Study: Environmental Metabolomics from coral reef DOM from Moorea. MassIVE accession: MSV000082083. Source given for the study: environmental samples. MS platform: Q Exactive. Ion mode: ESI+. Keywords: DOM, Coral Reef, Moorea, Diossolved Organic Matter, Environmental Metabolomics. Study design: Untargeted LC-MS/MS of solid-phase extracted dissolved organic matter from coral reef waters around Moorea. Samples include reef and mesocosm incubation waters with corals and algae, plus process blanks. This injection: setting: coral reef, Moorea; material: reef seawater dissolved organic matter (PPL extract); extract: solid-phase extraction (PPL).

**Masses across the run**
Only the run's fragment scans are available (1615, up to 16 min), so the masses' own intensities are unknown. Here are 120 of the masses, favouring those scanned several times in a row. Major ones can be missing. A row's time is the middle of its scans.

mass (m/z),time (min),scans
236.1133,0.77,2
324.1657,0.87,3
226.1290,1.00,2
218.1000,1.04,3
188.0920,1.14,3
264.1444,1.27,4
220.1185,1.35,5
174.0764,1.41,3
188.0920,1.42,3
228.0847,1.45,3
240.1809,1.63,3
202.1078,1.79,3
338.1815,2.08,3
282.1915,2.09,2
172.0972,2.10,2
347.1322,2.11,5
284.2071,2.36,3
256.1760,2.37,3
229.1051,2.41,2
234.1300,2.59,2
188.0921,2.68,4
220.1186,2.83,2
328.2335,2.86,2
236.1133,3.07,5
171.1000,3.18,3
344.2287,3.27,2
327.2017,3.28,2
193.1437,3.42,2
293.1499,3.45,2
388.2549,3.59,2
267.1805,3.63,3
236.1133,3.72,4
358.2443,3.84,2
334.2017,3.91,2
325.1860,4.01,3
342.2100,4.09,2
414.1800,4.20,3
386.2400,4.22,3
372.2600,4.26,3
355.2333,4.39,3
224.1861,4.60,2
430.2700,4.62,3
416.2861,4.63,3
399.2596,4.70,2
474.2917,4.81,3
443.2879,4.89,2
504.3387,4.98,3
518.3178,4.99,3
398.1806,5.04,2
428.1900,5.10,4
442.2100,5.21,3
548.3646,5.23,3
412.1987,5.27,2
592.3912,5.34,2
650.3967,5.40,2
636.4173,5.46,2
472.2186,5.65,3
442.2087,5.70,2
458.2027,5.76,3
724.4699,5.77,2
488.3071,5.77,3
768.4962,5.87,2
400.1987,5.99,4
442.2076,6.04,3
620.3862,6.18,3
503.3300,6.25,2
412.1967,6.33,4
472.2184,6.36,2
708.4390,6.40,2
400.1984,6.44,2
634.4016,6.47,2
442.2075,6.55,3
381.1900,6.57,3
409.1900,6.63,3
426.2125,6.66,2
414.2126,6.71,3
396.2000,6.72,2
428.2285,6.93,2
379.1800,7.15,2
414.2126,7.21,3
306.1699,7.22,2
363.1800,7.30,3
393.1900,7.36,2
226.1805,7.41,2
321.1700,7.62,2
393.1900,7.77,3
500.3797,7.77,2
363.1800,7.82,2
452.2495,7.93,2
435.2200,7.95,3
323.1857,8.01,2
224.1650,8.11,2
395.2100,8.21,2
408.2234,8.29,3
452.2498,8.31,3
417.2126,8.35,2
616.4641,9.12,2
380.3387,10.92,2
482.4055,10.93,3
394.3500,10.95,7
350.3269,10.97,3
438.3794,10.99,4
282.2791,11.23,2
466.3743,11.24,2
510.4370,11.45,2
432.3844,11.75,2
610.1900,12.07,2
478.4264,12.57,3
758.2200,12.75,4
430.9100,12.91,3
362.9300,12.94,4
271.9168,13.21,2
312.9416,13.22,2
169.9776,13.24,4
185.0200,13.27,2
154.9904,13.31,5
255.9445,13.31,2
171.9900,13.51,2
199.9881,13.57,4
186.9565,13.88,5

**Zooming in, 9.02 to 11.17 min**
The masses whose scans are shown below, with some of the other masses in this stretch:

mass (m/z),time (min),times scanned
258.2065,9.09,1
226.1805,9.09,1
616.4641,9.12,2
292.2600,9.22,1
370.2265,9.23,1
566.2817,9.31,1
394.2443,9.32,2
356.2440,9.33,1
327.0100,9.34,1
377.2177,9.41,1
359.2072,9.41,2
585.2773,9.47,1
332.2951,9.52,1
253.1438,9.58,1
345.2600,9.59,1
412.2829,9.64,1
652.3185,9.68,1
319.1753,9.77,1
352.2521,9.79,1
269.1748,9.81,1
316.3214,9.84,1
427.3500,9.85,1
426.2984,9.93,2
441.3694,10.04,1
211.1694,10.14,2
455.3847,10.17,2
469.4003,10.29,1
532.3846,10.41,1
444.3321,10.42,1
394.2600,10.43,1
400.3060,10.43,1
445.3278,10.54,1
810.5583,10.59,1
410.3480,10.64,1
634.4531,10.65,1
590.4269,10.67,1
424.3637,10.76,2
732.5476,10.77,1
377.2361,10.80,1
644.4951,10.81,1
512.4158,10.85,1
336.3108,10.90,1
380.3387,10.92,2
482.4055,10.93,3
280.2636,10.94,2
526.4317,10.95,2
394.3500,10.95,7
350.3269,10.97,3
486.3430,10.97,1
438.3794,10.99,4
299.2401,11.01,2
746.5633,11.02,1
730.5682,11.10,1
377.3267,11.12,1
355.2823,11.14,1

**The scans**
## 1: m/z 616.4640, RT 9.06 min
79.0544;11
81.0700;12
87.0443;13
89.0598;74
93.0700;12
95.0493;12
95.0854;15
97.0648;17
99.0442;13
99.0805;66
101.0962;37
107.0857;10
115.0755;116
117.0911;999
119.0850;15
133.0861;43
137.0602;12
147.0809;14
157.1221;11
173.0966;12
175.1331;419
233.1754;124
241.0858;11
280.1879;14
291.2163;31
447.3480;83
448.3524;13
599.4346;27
[M+NH4]+ of C30H62O11: PPG (10), CC(O)COC(C)COC(C)COC(C)COC(C)COC(C)COC(C)COC(C)COC(C)COC(C)CO, or an isomer much like it. Likely class: Organooxygen compounds.
Annotated peaks: 89.0598 = C4H9O2+ | 99.0805 = C6H11O+ | 115.0755 = C6H11O2+ | 117.0911 = C6H13O2+ | 133.0861 = C6H13O3+ | 175.1331 = C9H19O3+ | 233.1754 = C12H25O4+
Possible structures for C30H62O11 [M+NH4]+ (probability): PPG (10), CC(O)COC(C)COC(C)COC(C)COC(C)COC(C)COC(C)COC(C)COC(C)COC(C)CO (47%) | CC(O)COC(C)COC(C)COC(C)COC(C)COCC(C)OCC(C)OCC(C)OCC(C)OCC(C)O (10%) | not listed (43%)

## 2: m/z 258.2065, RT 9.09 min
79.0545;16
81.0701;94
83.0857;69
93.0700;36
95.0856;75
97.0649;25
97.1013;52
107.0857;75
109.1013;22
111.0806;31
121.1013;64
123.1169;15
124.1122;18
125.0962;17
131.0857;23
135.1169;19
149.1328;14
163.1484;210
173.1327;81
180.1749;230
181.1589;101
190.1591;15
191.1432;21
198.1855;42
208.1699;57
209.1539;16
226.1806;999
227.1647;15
The ion is C14H28NO3+. Likely class: Fatty Acyls.
Annotated peaks: 81.0701 = C6H9+ | 83.0857 = C6H11+ | 95.0856 = C7H11+ | 97.1013 = C7H13+ | 107.0857 = C8H11+ | 121.1013 = C9H13+ | 163.1484 = C12H19+ | 173.1327 = C13H17+ | 180.1749 = C12H22N+ (C2H6O3 lost) | 181.1589 = C12H21O+ (C2H7NO2 lost) | 198.1855 = C12H24NO+ (C2H4O2 lost) | 208.1699 = C13H22NO+ | 226.1806 = C13H24NO2+ (CH4O lost)

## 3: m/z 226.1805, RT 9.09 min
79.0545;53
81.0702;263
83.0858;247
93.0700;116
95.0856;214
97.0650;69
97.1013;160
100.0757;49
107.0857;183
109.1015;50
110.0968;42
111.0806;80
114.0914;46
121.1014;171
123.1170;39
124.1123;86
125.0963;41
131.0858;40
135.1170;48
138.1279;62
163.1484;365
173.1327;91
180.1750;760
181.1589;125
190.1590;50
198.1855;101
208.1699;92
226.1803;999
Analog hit: Brassylic acid | O=C(O)CCCCCCCCCCCC(=O)O | [M+H-H2O]+ | delta -0.9840 | +HN -O. That gives C13H24NO2+. Reads as O replaced by NH (such as acid to amide). Treat the relationship as a lead only.
Annotated peaks: 79.0545 = C6H7+ | 81.0702 = C6H9+ | 83.0858 = C6H11+ | 93.0700 = C7H9+ | 95.0856 = C7H11+ | 97.0650 = C6H9O+ | 97.1013 = C7H13+ | 100.0757 = C5H10NO+ | 107.0857 = C8H11+ | 109.1015 = C8H13+ | 110.0968 = C7H12N+ | 111.0806 = C7H11O+ | 114.0914 = C6H12NO+ | 121.1014 = C9H13+ | 123.1170 = C9H15+ | 124.1123 = C8H14N+ | 125.0963 = C8H13O+ | 131.0858 = C10H11+ | 135.1170 = C10H15+ (C3H9NO2 lost) | 138.1279 = C9H16N+ (C4H8O2 lost) | 163.1484 = C12H19+ (CH5NO2 lost) | 173.1327 = C13H17+ (2 H2O + NH3 lost) | 180.1750 = C12H22N+ (CH2O2 lost) | 181.1589 = C12H21O+ (CH3NO lost) | 190.1590 = C13H20N+ (2 H2O lost) | 208.1699 = C13H22NO+ (H2O lost) | 226.1803 = precursor

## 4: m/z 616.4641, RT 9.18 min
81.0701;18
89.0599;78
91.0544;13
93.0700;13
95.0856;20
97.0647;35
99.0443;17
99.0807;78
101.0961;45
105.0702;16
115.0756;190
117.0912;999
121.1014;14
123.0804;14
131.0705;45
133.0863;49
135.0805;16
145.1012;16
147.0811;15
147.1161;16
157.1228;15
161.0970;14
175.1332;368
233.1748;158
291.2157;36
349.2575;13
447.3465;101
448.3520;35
[M+NH4]+ of C30H62O11: PPG (10), CC(O)COC(C)COC(C)COC(C)COC(C)COC(C)COC(C)COC(C)COC(C)COC(C)CO, or an isomer much like it. Likely class: Organooxygen compounds.
Annotated peaks: 89.0599 = C4H9O2+ | 99.0807 = C6H11O+ | 101.0961 = C6H13O+ | 115.0756 = C6H11O2+ | 117.0912 = C6H13O2+ | 131.0705 = C6H11O3+ | 133.0863 = C6H13O3+ | 175.1332 = C9H19O3+ | 233.1748 = C12H25O4+
Possible structures for C30H62O11 [M+NH4]+ (probability): PPG (10), CC(O)COC(C)COC(C)COC(C)COC(C)COC(C)COC(C)COC(C)COC(C)COC(C)CO (47%) | CC(O)COC(C)COC(C)COC(C)COC(C)COCC(C)OCC(C)OCC(C)OCC(C)OCC(C)O (10%) | not listed (43%)

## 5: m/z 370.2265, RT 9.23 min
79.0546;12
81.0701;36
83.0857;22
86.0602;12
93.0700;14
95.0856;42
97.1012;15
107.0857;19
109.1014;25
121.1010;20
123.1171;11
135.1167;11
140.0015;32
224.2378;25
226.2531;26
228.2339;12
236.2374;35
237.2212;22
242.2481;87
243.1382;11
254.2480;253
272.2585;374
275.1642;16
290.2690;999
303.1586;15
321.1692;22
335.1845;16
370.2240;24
Ion C16H36NO6S+, likely [M+H]+ of C16H35NO6S; structure open. Likely class: Organic sulfuric acids and derivatives.
Annotated peaks: 95.0856 = C7H11+ | 242.2481 = C15H32NO+ | 272.2585 = C16H34NO2+ (H2O4S lost) | 290.2690 = C16H36NO3+ (SO3 lost) | 370.2240 = precursor

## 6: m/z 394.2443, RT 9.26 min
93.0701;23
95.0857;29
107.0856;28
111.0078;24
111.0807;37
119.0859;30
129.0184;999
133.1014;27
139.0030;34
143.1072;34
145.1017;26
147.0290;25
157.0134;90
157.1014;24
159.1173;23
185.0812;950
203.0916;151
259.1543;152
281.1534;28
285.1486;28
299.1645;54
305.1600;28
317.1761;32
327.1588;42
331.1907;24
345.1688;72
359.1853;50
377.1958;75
Ion C18H36NO8+, likely [M+NH4]+ of C18H32O8; structure open.
Annotated peaks: 129.0184 = C5H5O4+ | 157.0134 = C6H5O5+ | 185.0812 = C9H13O4+ | 203.0916 = C9H15O5+ | 259.1543 = C13H23O5+

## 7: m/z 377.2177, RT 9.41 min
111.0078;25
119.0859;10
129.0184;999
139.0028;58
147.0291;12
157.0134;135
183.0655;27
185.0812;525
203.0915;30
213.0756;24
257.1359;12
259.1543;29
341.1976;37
Ion C18H33O8+, likely [M+H]+ of C18H32O8; structure open. Likely class: Carboxylic acids and derivatives.
Annotated peaks: 129.0184 = C5H5O4+ | 157.0134 = C6H5O5+ | 185.0812 = C9H13O4+

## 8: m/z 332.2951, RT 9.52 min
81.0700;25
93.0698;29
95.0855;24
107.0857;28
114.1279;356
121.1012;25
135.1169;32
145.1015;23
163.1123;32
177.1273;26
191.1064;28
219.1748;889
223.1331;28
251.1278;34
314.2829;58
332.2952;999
The ion is C22H38NO+.
Annotated peaks: 114.1279 = C7H16N+ | 219.1748 = C15H23O+ | 332.2952 = precursor

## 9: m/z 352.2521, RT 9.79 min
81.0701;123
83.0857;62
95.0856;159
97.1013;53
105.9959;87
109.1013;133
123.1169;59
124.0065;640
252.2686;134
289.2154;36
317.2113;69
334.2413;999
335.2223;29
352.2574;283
Ion C17H38NO4S+, likely [M+H]+ of C17H37NO4S; structure open. Likely class: Organic sulfonic acids and derivatives.
Annotated peaks: 81.0701 = C6H9+ | 83.0857 = C6H11+ | 95.0856 = C7H11+ | 97.1013 = C7H13+ | 105.9959 = C2H4NO2S+ | 109.1013 = C8H13+ | 123.1169 = C9H15+ | 124.0065 = C2H6NO3S+ | 252.2686 = C17H34N+ | 334.2413 = C17H36NO3S+ (H2O lost)

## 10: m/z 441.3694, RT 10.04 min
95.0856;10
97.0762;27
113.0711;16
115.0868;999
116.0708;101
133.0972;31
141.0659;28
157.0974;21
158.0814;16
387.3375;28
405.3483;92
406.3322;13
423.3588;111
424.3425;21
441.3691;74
Ion C25H49N2O4+, likely [M+H]+ of C25H48N2O4; structure open. Likely class: Carboxylic acids and derivatives.
Annotated peaks: 115.0868 = C5H11N2O+ | 116.0708 = C5H10NO2+ | 405.3483 = C25H45N2O2+ (2 H2O lost) | 423.3588 = C25H47N2O3+ (H2O lost) | 441.3691 = precursor

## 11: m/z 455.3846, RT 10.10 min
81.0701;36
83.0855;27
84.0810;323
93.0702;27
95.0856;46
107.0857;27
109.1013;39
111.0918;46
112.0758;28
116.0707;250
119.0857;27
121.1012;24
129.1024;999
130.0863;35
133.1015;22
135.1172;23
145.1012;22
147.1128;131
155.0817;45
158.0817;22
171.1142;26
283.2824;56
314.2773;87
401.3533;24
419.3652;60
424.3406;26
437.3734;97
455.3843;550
Ion C26H51N2O4+, likely [M+H]+ of C26H50N2O4; structure open.
Annotated peaks: 84.0810 = C5H10N+ | 95.0856 = C7H11+ | 111.0918 = C6H11N2+ | 116.0707 = C5H10NO2+ | 129.1024 = C6H13N2O+ | 147.1128 = C6H15N2O2+ | 155.0817 = C7H11N2O2+ | 437.3734 = C26H49N2O3+ (H2O lost) | 455.3843 = precursor

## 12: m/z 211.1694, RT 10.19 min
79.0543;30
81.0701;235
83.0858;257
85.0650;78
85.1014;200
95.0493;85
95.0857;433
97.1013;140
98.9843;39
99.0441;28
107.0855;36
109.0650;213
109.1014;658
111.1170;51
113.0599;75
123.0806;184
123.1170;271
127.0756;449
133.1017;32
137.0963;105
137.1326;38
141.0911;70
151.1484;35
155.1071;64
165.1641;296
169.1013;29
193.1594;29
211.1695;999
Ion C13H23O2+, likely [M+H]+ of C13H22O2; structure open.
Annotated peaks: 79.0543 = C6H7+ | 81.0701 = C6H9+ | 83.0858 = C6H11+ | 85.0650 = C5H9O+ | 85.1014 = C6H13+ | 95.0493 = C6H7O+ | 95.0857 = C7H11+ | 97.1013 = C7H13+ | 99.0441 = C5H7O2+ | 107.0855 = C8H11+ | 109.0650 = C7H9O+ | 109.1014 = C8H13+ | 111.1170 = C8H15+ | 113.0599 = C6H9O2+ (C7H14 lost) | 123.0806 = C8H11O+ (C5H12O lost) | 123.1170 = C9H15+ (C4H8O2 lost) | 127.0756 = C7H11O2+ (C6H12 lost) | 133.1017 = C10H13+ | 137.0963 = C9H13O+ (C4H10O lost) | 137.1326 = C10H17+ (C3H6O2 lost) | 141.0911 = C8H13O2+ (C5H10 lost) | 151.1484 = C11H19+ (C2H4O2 lost) | 155.1071 = C9H15O2+ (C4H8 lost) | 165.1641 = C12H21+ (CH2O2 lost) | 193.1594 = C13H21O+ (H2O lost) | 211.1695 = precursor
Possible structures for C13H22O2 [M+H]+ (probability): 2-heptyl-3,4-dimethyl-2H-furan-5-one, CCCCCCCC1OC(=O)C(C)=C1C (17%) | 5-methyl-3-(5-methylheptyl)furan-2(5H)-one, CCC(C)CCCCC1=CC(C)OC1=O (4%) | 3-nonylideneoxolan-2-one, CCCCCCCCC=C1CCOC1=O (3%) | not listed (76%)

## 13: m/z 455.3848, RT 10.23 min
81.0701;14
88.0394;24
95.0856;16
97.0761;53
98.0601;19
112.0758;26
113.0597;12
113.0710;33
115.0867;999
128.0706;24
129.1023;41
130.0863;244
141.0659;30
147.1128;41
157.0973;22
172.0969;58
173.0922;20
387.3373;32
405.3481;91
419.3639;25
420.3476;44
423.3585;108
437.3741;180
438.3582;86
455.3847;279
Ion C26H51N2O4+, likely [M+H]+ of C26H50N2O4; structure open. Likely class: Carboxylic acids and derivatives.
Annotated peaks: 97.0761 = C5H9N2+ | 115.0867 = C5H11N2O+ | 129.1023 = C6H13N2O+ | 130.0863 = C6H12NO2+ | 147.1128 = C6H15N2O2+ | 172.0969 = C8H14NO3+ | 405.3481 = C25H45N2O2+ | 420.3476 = C26H46NO3+ (H2O + NH3 lost) | 423.3585 = C25H47N2O3+ (CH4O lost) | 437.3741 = C26H49N2O3+ (H2O lost) | 438.3582 = C26H48NO4+ (NH3 lost) | 455.3847 = precursor

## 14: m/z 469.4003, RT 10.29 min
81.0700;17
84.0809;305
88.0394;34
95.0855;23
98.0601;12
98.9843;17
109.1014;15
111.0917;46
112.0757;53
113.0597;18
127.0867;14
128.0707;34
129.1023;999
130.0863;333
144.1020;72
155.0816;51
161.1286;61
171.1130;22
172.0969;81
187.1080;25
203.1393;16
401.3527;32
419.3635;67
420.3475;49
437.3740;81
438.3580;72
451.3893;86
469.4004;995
Ion C27H53N2O4+, likely [M+H]+ of C27H52N2O4; structure open. Likely class: Carboxylic acids and derivatives.
Annotated peaks: 84.0809 = C5H10N+ | 111.0917 = C6H11N2+ | 112.0757 = C6H10NO+ | 129.1023 = C6H13N2O+ | 130.0863 = C6H12NO2+ | 144.1020 = C7H14NO2+ | 155.0816 = C7H11N2O2+ | 161.1286 = C7H17N2O2+ | 172.0969 = C8H14NO3+ | 419.3635 = C26H47N2O2+ | 420.3475 = C26H46NO3+ | 437.3740 = C26H49N2O3+ (CH4O lost) | 438.3580 = C26H48NO4+ (CH5N lost) | 451.3893 = C27H51N2O3+ (H2O lost) | 469.4004 = precursor

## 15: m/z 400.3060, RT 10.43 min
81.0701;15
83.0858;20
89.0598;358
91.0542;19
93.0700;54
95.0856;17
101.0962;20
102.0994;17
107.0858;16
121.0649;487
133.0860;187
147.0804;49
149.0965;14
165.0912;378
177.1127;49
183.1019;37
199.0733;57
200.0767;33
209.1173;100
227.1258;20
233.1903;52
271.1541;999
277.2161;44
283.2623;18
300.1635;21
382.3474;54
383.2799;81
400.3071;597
The ion is C22H42NO5+.
Annotated peaks: 93.0700 = C7H9+ | 121.0649 = C8H9O+ | 147.0804 = C10H11O+ | 165.0912 = C10H13O2+ | 209.1173 = C12H17O3+ | 271.1541 = C14H23O5+ | 383.2799 = C22H39O5+ (NH3 lost) | 400.3071 = precursor

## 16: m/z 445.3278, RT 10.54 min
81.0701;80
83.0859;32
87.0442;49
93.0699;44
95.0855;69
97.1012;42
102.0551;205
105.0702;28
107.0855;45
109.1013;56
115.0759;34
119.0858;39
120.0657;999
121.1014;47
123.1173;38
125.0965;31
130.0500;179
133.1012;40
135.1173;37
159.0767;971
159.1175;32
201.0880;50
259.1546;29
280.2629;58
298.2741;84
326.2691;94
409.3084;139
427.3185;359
Ion C23H45N2O6+, likely [M+H]+ of C23H44N2O6; structure open. Likely class: Carboxylic acids and derivatives.
Annotated peaks: 81.0701 = C6H9+ | 87.0442 = C4H7O2+ | 93.0699 = C7H9+ | 95.0855 = C7H11+ | 97.1012 = C7H13+ | 102.0551 = C4H8NO2+ | 107.0855 = C8H11+ | 109.1013 = C8H13+ | 120.0657 = C4H10NO3+ | 121.1014 = C9H13+ | 130.0500 = C5H8NO3+ | 159.0767 = C6H11N2O3+ | 201.0880 = C8H13N2O4+ | 280.2629 = C18H34NO+ | 298.2741 = C18H36NO2+ | 326.2691 = C19H36NO3+ | 427.3185 = C23H43N2O5+ (H2O lost)

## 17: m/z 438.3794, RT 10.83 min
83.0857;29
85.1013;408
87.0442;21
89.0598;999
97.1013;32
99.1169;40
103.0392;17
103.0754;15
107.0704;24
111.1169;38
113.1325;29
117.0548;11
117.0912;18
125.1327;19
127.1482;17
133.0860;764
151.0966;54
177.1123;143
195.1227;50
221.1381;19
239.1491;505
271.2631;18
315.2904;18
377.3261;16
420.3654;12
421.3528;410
Ion C23H52NO6+, likely [M+NH4]+ of C23H48O6; structure open. Likely class: Organooxygen compounds.
Annotated peaks: 85.1013 = C6H13+ | 99.1169 = C7H15+ | 151.0966 = C6H15O4+ | 195.1227 = C8H19O5+ | 239.1491 = C10H23O6+ | 421.3528 = C23H49O6+ (NH3 lost)

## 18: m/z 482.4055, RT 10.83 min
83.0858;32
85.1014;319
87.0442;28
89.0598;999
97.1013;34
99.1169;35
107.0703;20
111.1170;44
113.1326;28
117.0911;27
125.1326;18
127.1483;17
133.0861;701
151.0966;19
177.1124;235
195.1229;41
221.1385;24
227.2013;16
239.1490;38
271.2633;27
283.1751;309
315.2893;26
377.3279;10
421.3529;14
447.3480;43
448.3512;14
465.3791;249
Ion C25H56NO7+, likely [M+NH4]+ of C25H52O7; structure open. Likely class: Organooxygen compounds.
Annotated peaks: 85.1014 = C6H13+ | 111.1170 = C8H15+ | 195.1229 = C8H19O5+ | 283.1751 = C12H27O7+ | 465.3791 = C25H53O7+ (NH3 lost)

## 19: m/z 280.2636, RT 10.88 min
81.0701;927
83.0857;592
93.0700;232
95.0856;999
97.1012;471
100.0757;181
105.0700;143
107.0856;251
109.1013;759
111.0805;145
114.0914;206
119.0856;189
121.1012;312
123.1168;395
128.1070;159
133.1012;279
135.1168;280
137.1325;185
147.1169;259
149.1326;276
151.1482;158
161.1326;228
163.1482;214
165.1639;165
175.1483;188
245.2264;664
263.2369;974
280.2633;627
The ion is C18H34NO+. Likely class: Fatty Acyls.
Annotated peaks: 81.0701 = C6H9+ | 83.0857 = C6H11+ | 93.0700 = C7H9+ | 95.0856 = C7H11+ | 97.1012 = C7H13+ | 100.0757 = C5H10NO+ | 105.0700 = C8H9+ | 107.0856 = C8H11+ | 109.1013 = C8H13+ | 111.0805 = C7H11O+ | 114.0914 = C6H12NO+ | 119.0856 = C9H11+ | 121.1012 = C9H13+ | 123.1168 = C9H15+ | 128.1070 = C7H14NO+ | 133.1012 = C10H13+ | 135.1168 = C10H15+ | 137.1325 = C10H17+ | 147.1169 = C11H15+ | 149.1326 = C11H17+ | 151.1482 = C11H19+ | 163.1482 = C12H19+ | 165.1639 = C12H21+ | 245.2264 = C18H29+ (H2O + NH3 lost) | 263.2369 = C18H31O+ (NH3 lost) | 280.2633 = precursor

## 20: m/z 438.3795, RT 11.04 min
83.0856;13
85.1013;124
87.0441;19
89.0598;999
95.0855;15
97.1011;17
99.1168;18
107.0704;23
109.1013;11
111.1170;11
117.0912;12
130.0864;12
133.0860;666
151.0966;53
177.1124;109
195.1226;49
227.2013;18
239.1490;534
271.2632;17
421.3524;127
Ion C23H52NO6+, likely [M+NH4]+ of C23H48O6; structure open. Likely class: Organooxygen compounds.
Annotated peaks: 85.1013 = C6H13+ | 151.0966 = C6H15O4+ | 195.1226 = C8H19O5+ | 239.1490 = C10H23O6+ | 421.3524 = C23H49O6+ (NH3 lost)

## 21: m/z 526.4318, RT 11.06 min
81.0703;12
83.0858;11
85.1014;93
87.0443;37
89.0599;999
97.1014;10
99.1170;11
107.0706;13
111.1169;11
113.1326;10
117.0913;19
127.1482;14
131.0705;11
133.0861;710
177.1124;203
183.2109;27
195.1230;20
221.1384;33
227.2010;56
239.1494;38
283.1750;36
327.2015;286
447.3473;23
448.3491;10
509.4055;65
Ion C27H60NO8+, likely [M+NH4]+ of C27H56O8; structure open. Likely class: Organooxygen compounds.
Annotated peaks: 85.1014 = C6H13+ | 227.2010 = C14H27O2+ | 327.2015 = C14H31O8+ | 509.4055 = C27H57O8+ (NH3 lost)
Possible structures for C27H56O8 [M+NH4]+ (probability): CCCCCCCCCCCCCOCCOCCOCCOCCOCCOCCOCCO (19%) | CCCCCCCCCCCC(C)OCCOCCOCCOCCOCCOCCOCCO (in silico) (10%) | not listed (71%)

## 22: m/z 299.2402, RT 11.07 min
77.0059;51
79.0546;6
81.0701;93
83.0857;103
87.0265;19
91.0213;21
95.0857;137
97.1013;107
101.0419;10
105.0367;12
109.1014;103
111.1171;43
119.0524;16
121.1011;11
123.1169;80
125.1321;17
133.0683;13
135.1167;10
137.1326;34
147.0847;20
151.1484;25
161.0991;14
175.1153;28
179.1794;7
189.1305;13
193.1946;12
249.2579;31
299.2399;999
Ion C18H35OS+, likely [M+H]+ of C18H34OS; structure open.
Annotated peaks: 77.0059 = C2H5OS+ | 79.0546 = C6H7+ | 81.0701 = C6H9+ | 83.0857 = C6H11+ | 87.0265 = C4H7S+ | 91.0213 = C3H7OS+ | 95.0857 = C7H11+ | 97.1013 = C7H13+ | 101.0419 = C5H9S+ | 105.0367 = C4H9OS+ | 109.1014 = C8H13+ | 111.1171 = C8H15+ | 119.0524 = C5H11OS+ | 121.1011 = C9H13+ | 123.1169 = C9H15+ | 125.1321 = C9H17+ | 133.0683 = C6H13OS+ | 135.1167 = C10H15+ | 137.1326 = C10H17+ | 147.0847 = C7H15OS+ | 151.1484 = C11H19+ | 161.0991 = C8H17OS+ | 175.1153 = C9H19OS+ | 179.1794 = C13H23+ | 189.1305 = C10H21OS+ | 193.1946 = C14H25+ | 249.2579 = C18H33+ (H2OS lost) | 299.2399 = precursor

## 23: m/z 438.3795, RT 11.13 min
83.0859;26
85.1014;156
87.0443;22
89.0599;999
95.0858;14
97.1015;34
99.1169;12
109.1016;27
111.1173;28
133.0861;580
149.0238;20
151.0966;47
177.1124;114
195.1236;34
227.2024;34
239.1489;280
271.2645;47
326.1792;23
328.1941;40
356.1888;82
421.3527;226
Ion C23H52NO6+, likely [M+NH4]+ of C23H48O6; structure open.
Annotated peaks: 85.1014 = C6H13+ | 151.0966 = C6H15O4+ | 239.1489 = C10H23O6+ | 421.3527 = C23H49O6+ (NH3 lost)

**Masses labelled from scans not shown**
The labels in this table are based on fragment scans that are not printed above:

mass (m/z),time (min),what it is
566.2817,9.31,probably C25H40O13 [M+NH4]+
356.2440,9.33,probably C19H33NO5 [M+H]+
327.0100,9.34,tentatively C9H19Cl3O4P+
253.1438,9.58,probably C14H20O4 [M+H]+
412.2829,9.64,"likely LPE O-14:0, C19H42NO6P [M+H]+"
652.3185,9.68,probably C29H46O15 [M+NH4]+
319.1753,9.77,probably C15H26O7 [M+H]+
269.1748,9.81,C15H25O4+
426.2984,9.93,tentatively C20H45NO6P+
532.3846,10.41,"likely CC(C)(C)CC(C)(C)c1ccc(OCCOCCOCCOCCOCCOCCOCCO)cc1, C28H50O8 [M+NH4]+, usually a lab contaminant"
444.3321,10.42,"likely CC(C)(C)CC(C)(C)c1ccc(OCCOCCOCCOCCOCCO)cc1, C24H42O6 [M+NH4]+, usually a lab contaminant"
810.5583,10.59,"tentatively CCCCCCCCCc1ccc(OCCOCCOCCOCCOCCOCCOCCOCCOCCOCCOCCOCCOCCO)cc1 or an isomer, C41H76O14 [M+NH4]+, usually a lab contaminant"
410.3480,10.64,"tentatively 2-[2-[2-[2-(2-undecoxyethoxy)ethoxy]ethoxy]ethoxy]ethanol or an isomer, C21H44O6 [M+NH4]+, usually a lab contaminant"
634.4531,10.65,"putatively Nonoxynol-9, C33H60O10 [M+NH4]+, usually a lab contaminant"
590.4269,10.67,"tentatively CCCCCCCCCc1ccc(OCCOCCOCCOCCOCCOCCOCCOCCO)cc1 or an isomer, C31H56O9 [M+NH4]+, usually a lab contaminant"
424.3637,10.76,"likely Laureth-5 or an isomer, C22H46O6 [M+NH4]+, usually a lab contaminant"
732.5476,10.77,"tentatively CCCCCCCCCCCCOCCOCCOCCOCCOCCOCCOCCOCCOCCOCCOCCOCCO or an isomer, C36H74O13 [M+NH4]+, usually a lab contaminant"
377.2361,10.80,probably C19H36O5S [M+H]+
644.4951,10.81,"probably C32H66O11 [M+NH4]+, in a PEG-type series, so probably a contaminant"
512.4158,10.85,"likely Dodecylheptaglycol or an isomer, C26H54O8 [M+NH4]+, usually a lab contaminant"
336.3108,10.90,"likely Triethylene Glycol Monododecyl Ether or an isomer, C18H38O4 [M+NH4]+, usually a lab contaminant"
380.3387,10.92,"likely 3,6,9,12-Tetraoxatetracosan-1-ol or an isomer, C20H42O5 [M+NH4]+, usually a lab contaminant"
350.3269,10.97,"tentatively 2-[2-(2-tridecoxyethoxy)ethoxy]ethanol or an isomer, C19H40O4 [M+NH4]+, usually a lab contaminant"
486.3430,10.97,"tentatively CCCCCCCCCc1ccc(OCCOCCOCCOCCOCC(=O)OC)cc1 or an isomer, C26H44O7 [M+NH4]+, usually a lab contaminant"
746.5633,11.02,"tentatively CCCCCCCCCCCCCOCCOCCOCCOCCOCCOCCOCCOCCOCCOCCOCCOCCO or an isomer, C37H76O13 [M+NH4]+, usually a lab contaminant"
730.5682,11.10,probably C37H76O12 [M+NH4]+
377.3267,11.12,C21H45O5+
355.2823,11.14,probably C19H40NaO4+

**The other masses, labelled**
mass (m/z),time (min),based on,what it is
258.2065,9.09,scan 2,C14H28NO3+
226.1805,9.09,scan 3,C13H24NO2+
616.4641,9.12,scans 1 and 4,"PPG (10) or an isomer, C30H62O11 [M+NH4]+, usually a lab contaminant"
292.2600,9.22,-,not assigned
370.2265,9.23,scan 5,probably C16H35NO6S [M+H]+
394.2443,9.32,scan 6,probably C18H32O8 [M+NH4]+
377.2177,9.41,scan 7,probably C18H32O8 [M+H]+
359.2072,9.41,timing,probably [M+H-H2O]+ of the molecule that gives 377.2177 (C18H32O8)
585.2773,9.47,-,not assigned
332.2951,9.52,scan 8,C22H38NO+
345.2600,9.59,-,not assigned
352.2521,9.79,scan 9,probably C17H37NO4S [M+H]+
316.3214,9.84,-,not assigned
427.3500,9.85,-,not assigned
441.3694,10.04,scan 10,probably C25H48N2O4 [M+H]+
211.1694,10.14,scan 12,probably C13H22O2 [M+H]+
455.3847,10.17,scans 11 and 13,probably C26H50N2O4 [M+H]+
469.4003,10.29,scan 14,probably C27H52N2O4 [M+H]+
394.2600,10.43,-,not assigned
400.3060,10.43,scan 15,C22H42NO5+
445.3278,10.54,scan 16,probably C23H44N2O6 [M+H]+
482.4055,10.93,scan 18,probably C25H52O7 [M+NH4]+
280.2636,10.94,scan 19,C18H34NO+
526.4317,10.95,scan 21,probably C27H56O8 [M+NH4]+
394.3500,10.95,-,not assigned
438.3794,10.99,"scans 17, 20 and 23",probably C23H48O6 [M+NH4]+
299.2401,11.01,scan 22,probably C18H34OS [M+H]+

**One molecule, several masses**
- At 9.41 min, 2 masses probably come from one molecule, C18H32O8: 377.2177 [M+H]+ and 359.2072 [M+H-H2O]+.